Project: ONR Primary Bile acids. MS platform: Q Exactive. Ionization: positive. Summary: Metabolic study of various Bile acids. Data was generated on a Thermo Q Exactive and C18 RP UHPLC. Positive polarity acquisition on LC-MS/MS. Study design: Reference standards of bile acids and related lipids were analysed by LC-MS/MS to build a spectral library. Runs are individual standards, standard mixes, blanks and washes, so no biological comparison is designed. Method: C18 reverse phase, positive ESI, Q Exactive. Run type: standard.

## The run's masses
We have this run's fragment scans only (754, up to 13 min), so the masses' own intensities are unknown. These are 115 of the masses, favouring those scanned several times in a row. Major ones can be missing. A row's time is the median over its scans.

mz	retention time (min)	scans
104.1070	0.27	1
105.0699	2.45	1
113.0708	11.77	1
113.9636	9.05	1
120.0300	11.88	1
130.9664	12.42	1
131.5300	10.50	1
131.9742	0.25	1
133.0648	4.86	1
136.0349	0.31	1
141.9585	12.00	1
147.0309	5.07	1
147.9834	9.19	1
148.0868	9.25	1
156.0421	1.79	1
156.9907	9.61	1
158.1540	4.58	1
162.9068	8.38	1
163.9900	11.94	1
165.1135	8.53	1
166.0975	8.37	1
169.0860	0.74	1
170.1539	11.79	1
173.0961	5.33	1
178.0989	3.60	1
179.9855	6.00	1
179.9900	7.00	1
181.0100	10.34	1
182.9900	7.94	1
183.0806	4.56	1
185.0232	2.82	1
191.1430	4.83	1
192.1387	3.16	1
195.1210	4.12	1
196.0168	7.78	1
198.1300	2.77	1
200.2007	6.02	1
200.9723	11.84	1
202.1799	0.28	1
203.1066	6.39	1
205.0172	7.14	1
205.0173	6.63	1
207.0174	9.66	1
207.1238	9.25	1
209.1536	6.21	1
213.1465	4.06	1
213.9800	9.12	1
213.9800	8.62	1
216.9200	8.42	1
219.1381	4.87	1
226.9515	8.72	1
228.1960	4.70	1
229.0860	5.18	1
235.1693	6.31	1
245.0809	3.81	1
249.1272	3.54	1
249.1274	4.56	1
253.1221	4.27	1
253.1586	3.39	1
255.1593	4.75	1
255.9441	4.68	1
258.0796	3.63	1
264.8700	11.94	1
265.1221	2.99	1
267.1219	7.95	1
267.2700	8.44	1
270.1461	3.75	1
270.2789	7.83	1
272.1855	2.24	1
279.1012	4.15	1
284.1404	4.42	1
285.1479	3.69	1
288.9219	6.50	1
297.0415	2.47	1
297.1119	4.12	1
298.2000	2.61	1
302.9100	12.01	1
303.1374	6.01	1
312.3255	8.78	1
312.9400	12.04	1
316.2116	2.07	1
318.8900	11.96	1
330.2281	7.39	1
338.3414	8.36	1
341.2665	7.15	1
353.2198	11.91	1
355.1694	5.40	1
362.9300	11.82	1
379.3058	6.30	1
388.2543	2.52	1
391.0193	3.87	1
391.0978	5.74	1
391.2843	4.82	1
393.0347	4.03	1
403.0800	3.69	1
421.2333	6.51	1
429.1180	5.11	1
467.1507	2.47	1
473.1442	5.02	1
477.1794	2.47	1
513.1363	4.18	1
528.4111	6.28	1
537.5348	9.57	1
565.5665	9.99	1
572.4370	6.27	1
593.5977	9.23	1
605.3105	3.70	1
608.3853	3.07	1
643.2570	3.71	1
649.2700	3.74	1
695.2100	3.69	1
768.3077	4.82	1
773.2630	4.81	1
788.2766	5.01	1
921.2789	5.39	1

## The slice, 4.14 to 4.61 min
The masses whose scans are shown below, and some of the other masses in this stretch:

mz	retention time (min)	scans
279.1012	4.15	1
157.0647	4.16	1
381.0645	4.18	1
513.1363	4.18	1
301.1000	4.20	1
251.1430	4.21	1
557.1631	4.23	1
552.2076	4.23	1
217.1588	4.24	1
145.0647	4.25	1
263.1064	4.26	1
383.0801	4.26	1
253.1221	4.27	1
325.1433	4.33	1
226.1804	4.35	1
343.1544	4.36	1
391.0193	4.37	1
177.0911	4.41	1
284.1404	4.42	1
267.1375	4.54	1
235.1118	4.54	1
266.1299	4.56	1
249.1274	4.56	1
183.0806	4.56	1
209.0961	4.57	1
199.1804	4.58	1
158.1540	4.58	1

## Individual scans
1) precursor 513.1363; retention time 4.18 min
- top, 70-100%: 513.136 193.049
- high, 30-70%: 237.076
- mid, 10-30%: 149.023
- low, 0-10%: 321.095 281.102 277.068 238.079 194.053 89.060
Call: Likely formula C24H26O11 ([M+Na]+, ion C24H26NaO11+). Confidence 0.99. Class: Carboxylic acids and derivatives.
Fragment ions:
  89.060 C4H9O2+
  149.023 C8H5O3+
  193.049 C10H9O4+
  237.076 C12H13O5+
  281.102 C14H17O6+
  513.136 precursor

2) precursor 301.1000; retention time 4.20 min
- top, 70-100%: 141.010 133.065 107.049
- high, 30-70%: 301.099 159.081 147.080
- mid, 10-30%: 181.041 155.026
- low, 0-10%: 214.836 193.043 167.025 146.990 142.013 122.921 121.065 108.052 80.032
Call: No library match. Formula: undetermined. Fragments with one fitting formula: 121.065 C8H9O+, 107.049 C7H7O+.

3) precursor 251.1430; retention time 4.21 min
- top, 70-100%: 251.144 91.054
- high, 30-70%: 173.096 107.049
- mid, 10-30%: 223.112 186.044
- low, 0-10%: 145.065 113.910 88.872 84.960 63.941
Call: Composition C18H19O+; not identified further. Confidence 0.94.
Fragment ions:
  91.054 C7H7+
  107.049 C7H7O+
  145.065 C10H9O+
  173.096 C12H13O+
  223.112 C16H15O+
  251.144 precursor

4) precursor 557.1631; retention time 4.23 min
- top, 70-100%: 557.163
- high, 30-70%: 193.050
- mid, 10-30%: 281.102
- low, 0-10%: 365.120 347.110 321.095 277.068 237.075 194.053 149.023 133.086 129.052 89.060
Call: Likely formula C26H30O12 ([M+Na]+, ion C26H30NaO12+). Confidence 0.98. Class: Carboxylic acids and derivatives.
Chance of each structure for C26H30O12 [M+Na]+:
  O=C(OCCOCCO)c1ccccc1C(=O)OCCOC(=O)c1ccccc1C(=O)OCCOCCO (in silico), p=6%
  O=C(OCCO)c1ccccc1C(=O)OCCOCCOC(=O)c1ccccc1C(=O)OCCOCCO (in silico), p=5%
  something else, p=89%
Fragment ions:
  89.060 C4H9O2+
  129.052 C4H10NaO3+
  133.086 C6H13O3+
  149.023 C8H5O3+
  193.050 C10H9O4+
  237.075 C12H13O5+
  277.068 C12H14NaO6+
  281.102 C14H17O6+
  321.095 C14H18NaO7+
  347.110 C16H20NaO7+
  365.120 C16H22NaO8+
  557.163 precursor

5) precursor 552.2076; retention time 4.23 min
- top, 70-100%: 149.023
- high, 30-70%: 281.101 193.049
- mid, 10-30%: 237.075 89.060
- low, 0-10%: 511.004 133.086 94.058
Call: Appears at about the same time as scan 4, and together they fit one molecule, C26H30O12, as [M+Na]+ there and [M+NH4]+ here. The ion is then C26H34NO12+.
Fragment ions:
  89.060 C4H9O2+
  133.086 C6H13O3+
  149.023 C8H5O3+
  193.049 C10H9O4+
  237.075 C12H13O5+

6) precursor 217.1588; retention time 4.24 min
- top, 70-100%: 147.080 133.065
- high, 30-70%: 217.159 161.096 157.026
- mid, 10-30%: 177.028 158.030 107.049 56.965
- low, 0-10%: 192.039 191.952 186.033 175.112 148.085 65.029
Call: Composition C15H21O+; not identified further. Confidence 0.98.
Chance of each structure for C15H22O2 [M+H-H2O]+:
  aspergillusene A, CC(=CCCC(C)C)c1ccc(CO)cc1O, p=25%
  something else, p=75%
Fragment ions:
  107.049 C7H7O+
  133.065 C9H9O+
  147.080 C10H11O+
  161.096 C11H13O+
  175.112 C12H15O+
  217.159 precursor

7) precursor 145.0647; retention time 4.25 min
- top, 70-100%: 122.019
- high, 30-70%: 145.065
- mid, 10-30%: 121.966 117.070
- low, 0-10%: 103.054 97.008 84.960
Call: Tentative composition C10H9O+. Another ion of the same compound would help confirm this. Much of the strong signal is not assigned to this ion.

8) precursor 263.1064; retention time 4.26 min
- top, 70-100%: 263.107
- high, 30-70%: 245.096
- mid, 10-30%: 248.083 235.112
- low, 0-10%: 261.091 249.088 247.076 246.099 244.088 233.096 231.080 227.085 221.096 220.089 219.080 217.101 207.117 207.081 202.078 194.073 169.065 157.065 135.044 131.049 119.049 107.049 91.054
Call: Composition C18H15O2+; not identified further. Confidence 1.00.
Fragment ions:
  91.054 C7H7+
  107.049 C7H7O+
  119.049 C8H7O+
  131.049 C9H7O+
  135.044 C8H7O2+
  169.065 C12H9O+
  207.081 C15H11O+
  217.101 C17H13+
  227.085 C18H11+
  231.080 C17H11O+
  233.096 C17H13O+
  235.112 C17H15O+
  245.096 C18H13O+
  248.083 C17H12O2+•
  263.107 precursor

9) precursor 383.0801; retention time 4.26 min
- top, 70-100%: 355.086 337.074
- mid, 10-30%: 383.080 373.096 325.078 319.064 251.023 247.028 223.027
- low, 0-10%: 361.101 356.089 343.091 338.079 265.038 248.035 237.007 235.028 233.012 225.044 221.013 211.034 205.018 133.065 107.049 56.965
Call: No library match. Ranked ion formulas (unconfirmed): C18H15N4O4S+ 0.31. Precursor loses CO to 355.086, CH2O2 to 337.074, CH2O2 + H2O to 319.064.

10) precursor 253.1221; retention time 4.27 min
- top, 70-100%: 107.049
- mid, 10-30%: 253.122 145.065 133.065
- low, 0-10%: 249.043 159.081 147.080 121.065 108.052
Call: Composition C17H17O2+; not identified further. Confidence 1.00.
Chance of each structure for C17H16O2 [M+H]+:
  2,2'-spirobi[1,3-dihydroindene]-5,5'-diol, Oc1ccc2c(c1)CC1(C2)Cc2ccc(O)cc2C1, p=5%
  1,5-bis(4-hydroxyphenyl)-1,4-pentadiene, Oc1ccc(C=CCC=Cc2ccc(O)cc2)cc1, p=4%
  Oc1ccc(CC2CC=Cc3cc(O)ccc32)cc1, p=3%
  something else, p=88%
Fragment ions:
  107.049 C7H7O+
  133.065 C9H9O+
  145.065 C10H9O+
  159.081 C11H11O+
  253.122 precursor

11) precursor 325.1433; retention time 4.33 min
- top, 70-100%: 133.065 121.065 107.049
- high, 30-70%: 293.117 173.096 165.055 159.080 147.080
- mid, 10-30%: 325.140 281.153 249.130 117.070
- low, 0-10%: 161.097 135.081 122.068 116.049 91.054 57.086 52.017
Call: Composition C20H21O4+; not identified further. Confidence 0.97.
Fragment ions:
  91.054 C7H7+
  107.049 C7H7O+
  117.070 C9H9+
  121.065 C8H9O+
  133.065 C9H9O+
  135.081 C9H11O+
  147.080 C10H11O+
  159.080 C11H11O+
  165.055 C9H9O3+
  173.096 C12H13O+
  281.153 C19H21O2+
  293.117 C19H17O3+
  325.140 precursor

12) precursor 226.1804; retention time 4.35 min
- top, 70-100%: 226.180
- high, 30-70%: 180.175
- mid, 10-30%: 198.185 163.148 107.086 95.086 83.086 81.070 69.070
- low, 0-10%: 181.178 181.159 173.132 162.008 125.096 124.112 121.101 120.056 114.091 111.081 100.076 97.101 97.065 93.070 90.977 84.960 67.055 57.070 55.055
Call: Composition C13H24NO2+; not identified further. Confidence 1.00.
Fragment ions:
  55.055 C4H7+
  57.070 C4H9+
  67.055 C5H7+
  69.070 C5H9+
  81.070 C6H9+
  83.086 C6H11+
  93.070 C7H9+
  95.086 C7H11+
  97.065 C6H9O+
  97.101 C7H13+
  100.076 C5H10NO+
  107.086 C8H11+
  111.081 C7H11O+
  114.091 C6H12NO+
  121.101 C9H13+
  124.112 C8H14N+
  125.096 C8H13O+
  163.148 C12H19+
  173.132 C13H17+
  180.175 C12H22N+
  181.159 C12H21O+
  198.185 C12H24NO+
  226.180 precursor

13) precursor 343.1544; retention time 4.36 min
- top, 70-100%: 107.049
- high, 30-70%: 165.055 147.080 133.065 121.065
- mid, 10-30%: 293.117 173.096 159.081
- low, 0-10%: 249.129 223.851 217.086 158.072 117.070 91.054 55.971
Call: Composition C20H23O5+; not identified further. Confidence 0.95.
Fragment ions:
  91.054 C7H7+
  107.049 C7H7O+
  117.070 C9H9+
  121.065 C8H9O+
  133.065 C9H9O+
  147.080 C10H11O+
  159.081 C11H11O+
  165.055 C9H9O3+
  173.096 C12H13O+
  217.086 C13H13O3+
  293.117 C19H17O3+

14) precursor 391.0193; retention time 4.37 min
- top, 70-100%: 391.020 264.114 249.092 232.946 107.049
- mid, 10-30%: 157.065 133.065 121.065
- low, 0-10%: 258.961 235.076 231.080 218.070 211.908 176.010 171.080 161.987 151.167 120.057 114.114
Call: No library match. Formula: undetermined. Fragments with one fitting formula: 121.065 C8H9O+, 107.049 C7H7O+.

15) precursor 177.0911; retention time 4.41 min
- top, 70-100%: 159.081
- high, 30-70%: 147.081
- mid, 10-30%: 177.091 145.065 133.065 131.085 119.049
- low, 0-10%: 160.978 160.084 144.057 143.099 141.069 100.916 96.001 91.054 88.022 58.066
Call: Composition C11H13O2+; not identified further. Confidence 1.00.
Fragment ions:
  91.054 C7H7+
  119.049 C8H7O+
  131.085 C10H11+
  133.065 C9H9O+
  141.069 C11H9+
  145.065 C10H9O+
  147.081 C10H11O+
  159.081 C11H11O+
  177.091 precursor

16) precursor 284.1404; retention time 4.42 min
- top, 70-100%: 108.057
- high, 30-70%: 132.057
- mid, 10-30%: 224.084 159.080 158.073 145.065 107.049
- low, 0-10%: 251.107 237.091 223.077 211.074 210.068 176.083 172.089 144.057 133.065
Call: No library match. Ranked ion formulas (unconfirmed): C15H23ClNO2+ 0.21. Fragments with one fitting formula: 107.049 C7H7O+.

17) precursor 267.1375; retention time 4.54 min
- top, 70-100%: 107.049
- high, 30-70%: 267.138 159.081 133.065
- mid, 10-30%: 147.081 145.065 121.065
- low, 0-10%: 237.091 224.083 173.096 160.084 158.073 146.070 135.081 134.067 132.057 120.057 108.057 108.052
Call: Composition C18H19O2+; not identified further. Confidence 1.00.
Fragment ions:
  107.049 C7H7O+
  121.065 C8H9O+
  133.065 C9H9O+
  135.081 C9H11O+
  145.065 C10H9O+
  147.081 C10H11O+
  159.081 C11H11O+
  173.096 C12H13O+
  267.138 precursor

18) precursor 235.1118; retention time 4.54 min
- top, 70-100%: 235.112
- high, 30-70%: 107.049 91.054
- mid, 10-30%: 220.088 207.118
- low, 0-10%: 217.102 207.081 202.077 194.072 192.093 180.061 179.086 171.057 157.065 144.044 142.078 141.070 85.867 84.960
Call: Tentative composition C17H15O+. The call may need more than this one scan. Confidence 0.74.
Fragment ions:
  91.054 C7H7+
  107.049 C7H7O+
  141.070 C11H9+
  157.065 C11H9O+
  179.086 C14H11+
  202.077 C16H10+•
  207.081 C15H11O+
  207.118 C16H15+
  217.102 C17H13+
  220.088 C16H12O+•
  235.112 precursor

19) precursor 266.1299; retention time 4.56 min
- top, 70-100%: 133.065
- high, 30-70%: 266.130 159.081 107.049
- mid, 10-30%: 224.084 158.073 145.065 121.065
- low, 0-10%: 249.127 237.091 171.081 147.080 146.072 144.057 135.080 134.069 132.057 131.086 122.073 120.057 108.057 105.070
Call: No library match. Ranked ion formulas (unconfirmed): C15H21ClNO+ 0.43. Precursor loses C3H6 to 224.084. Fragments with one fitting formula: 121.065 C8H9O+, 107.049 C7H7O+.

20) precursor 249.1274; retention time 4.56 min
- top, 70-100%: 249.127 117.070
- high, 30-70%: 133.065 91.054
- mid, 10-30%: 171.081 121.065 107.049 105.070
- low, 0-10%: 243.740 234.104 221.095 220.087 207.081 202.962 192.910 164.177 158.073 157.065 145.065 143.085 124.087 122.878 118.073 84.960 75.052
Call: Composition C18H17O+; not identified further. Confidence 1.00.
Fragment ions:
  91.054 C7H7+
  105.070 C8H9+
  107.049 C7H7O+
  117.070 C9H9+
  121.065 C8H9O+
  133.065 C9H9O+
  143.085 C11H11+
  145.065 C10H9O+
  157.065 C11H9O+
  171.081 C12H11O+
  207.081 C15H11O+
  221.095 C16H13O+
  249.127 precursor

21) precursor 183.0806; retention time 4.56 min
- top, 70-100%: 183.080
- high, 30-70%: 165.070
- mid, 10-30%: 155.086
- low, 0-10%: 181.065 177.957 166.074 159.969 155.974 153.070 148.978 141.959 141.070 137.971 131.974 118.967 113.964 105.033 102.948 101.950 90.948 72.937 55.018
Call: Composition C13H11O+; not identified further. Confidence 1.00.
Chance of each structure for C13H10O [M+H]+:
  Fluorenol, OC1c2ccccc2-c2ccccc21, p=11%
  1,3-dihydrocyclopenta[b]naphthalen-2-one, O=C1Cc2cc3ccccc3cc2C1, p=4%
  1H-benzo[h]isochromene, C1=Cc2ccc3ccccc3c2CO1, p=4%
  1,3-dihydrophenalen-2-one, O=C1Cc2cccc3cccc(c23)C1, p=4%
  something else, p=77%
Fragment ions:
  55.018 C3H3O+
  141.070 C11H9+
  153.070 C12H9+
  155.086 C12H11+
  165.070 C13H9+
  183.080 precursor

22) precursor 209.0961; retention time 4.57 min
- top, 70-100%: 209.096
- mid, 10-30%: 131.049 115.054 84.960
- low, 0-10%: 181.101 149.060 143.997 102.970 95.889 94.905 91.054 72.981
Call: Tentative composition C15H13O+. Confidence 0.80.
Fragment ions:
  91.054 C7H7+
  115.054 C9H7+
  131.049 C9H7O+
  181.101 C14H13+
  209.096 precursor

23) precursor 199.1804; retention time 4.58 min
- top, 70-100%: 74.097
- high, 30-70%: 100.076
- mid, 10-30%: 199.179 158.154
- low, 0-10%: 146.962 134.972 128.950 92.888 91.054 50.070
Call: Likely formula C11H22N2O ([M+H]+, ion C11H23N2O+). Confidence 0.83.
Chance of each structure for C11H22N2O [M+H]+:
  3-cyclohexyl-1,1-diethylurea, CCN(CC)C(=O)NC1CCCCC1, p=27%
  something else, p=73%
Fragment ions:
  74.097 C4H12N+
  100.076 C5H10NO+
  158.154 C9H20NO+
  199.179 precursor

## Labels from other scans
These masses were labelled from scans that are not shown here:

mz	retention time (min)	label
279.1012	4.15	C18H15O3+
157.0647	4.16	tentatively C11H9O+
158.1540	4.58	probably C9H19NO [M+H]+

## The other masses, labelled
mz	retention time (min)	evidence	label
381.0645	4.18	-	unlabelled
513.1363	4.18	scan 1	probably C24H26O11 [M+Na]+
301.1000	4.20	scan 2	unlabelled
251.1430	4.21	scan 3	C18H19O+
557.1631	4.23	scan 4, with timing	probably [M+Na]+ of the molecule that gives 552.2076 (C26H30O12)
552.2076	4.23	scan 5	probably C26H30O12 [M+NH4]+
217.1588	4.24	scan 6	C15H21O+
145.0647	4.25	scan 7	tentatively C10H9O+ (the spectrum may be mixed)
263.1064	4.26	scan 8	C18H15O2+
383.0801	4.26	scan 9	unlabelled
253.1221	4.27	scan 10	C17H17O2+
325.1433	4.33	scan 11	C20H21O4+
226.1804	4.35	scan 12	C13H24NO2+
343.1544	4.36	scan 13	C20H23O5+
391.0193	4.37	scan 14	unlabelled
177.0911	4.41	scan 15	C11H13O2+
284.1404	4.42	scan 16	unlabelled
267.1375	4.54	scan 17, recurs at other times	C18H19O2+ (perhaps background, or a peak's tail)
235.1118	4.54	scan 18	tentatively C17H15O+
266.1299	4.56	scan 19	unlabelled
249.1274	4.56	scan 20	C18H17O+
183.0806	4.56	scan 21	C13H11O+
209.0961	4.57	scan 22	tentatively C15H13O+
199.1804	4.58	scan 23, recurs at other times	probably C11H22N2O [M+H]+ (perhaps background, or a peak's tail)

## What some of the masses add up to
- At 4.23 min, 2 masses probably come from one molecule, C26H30O12: 552.2076 [M+NH4]+ and 557.1631 [M+Na]+.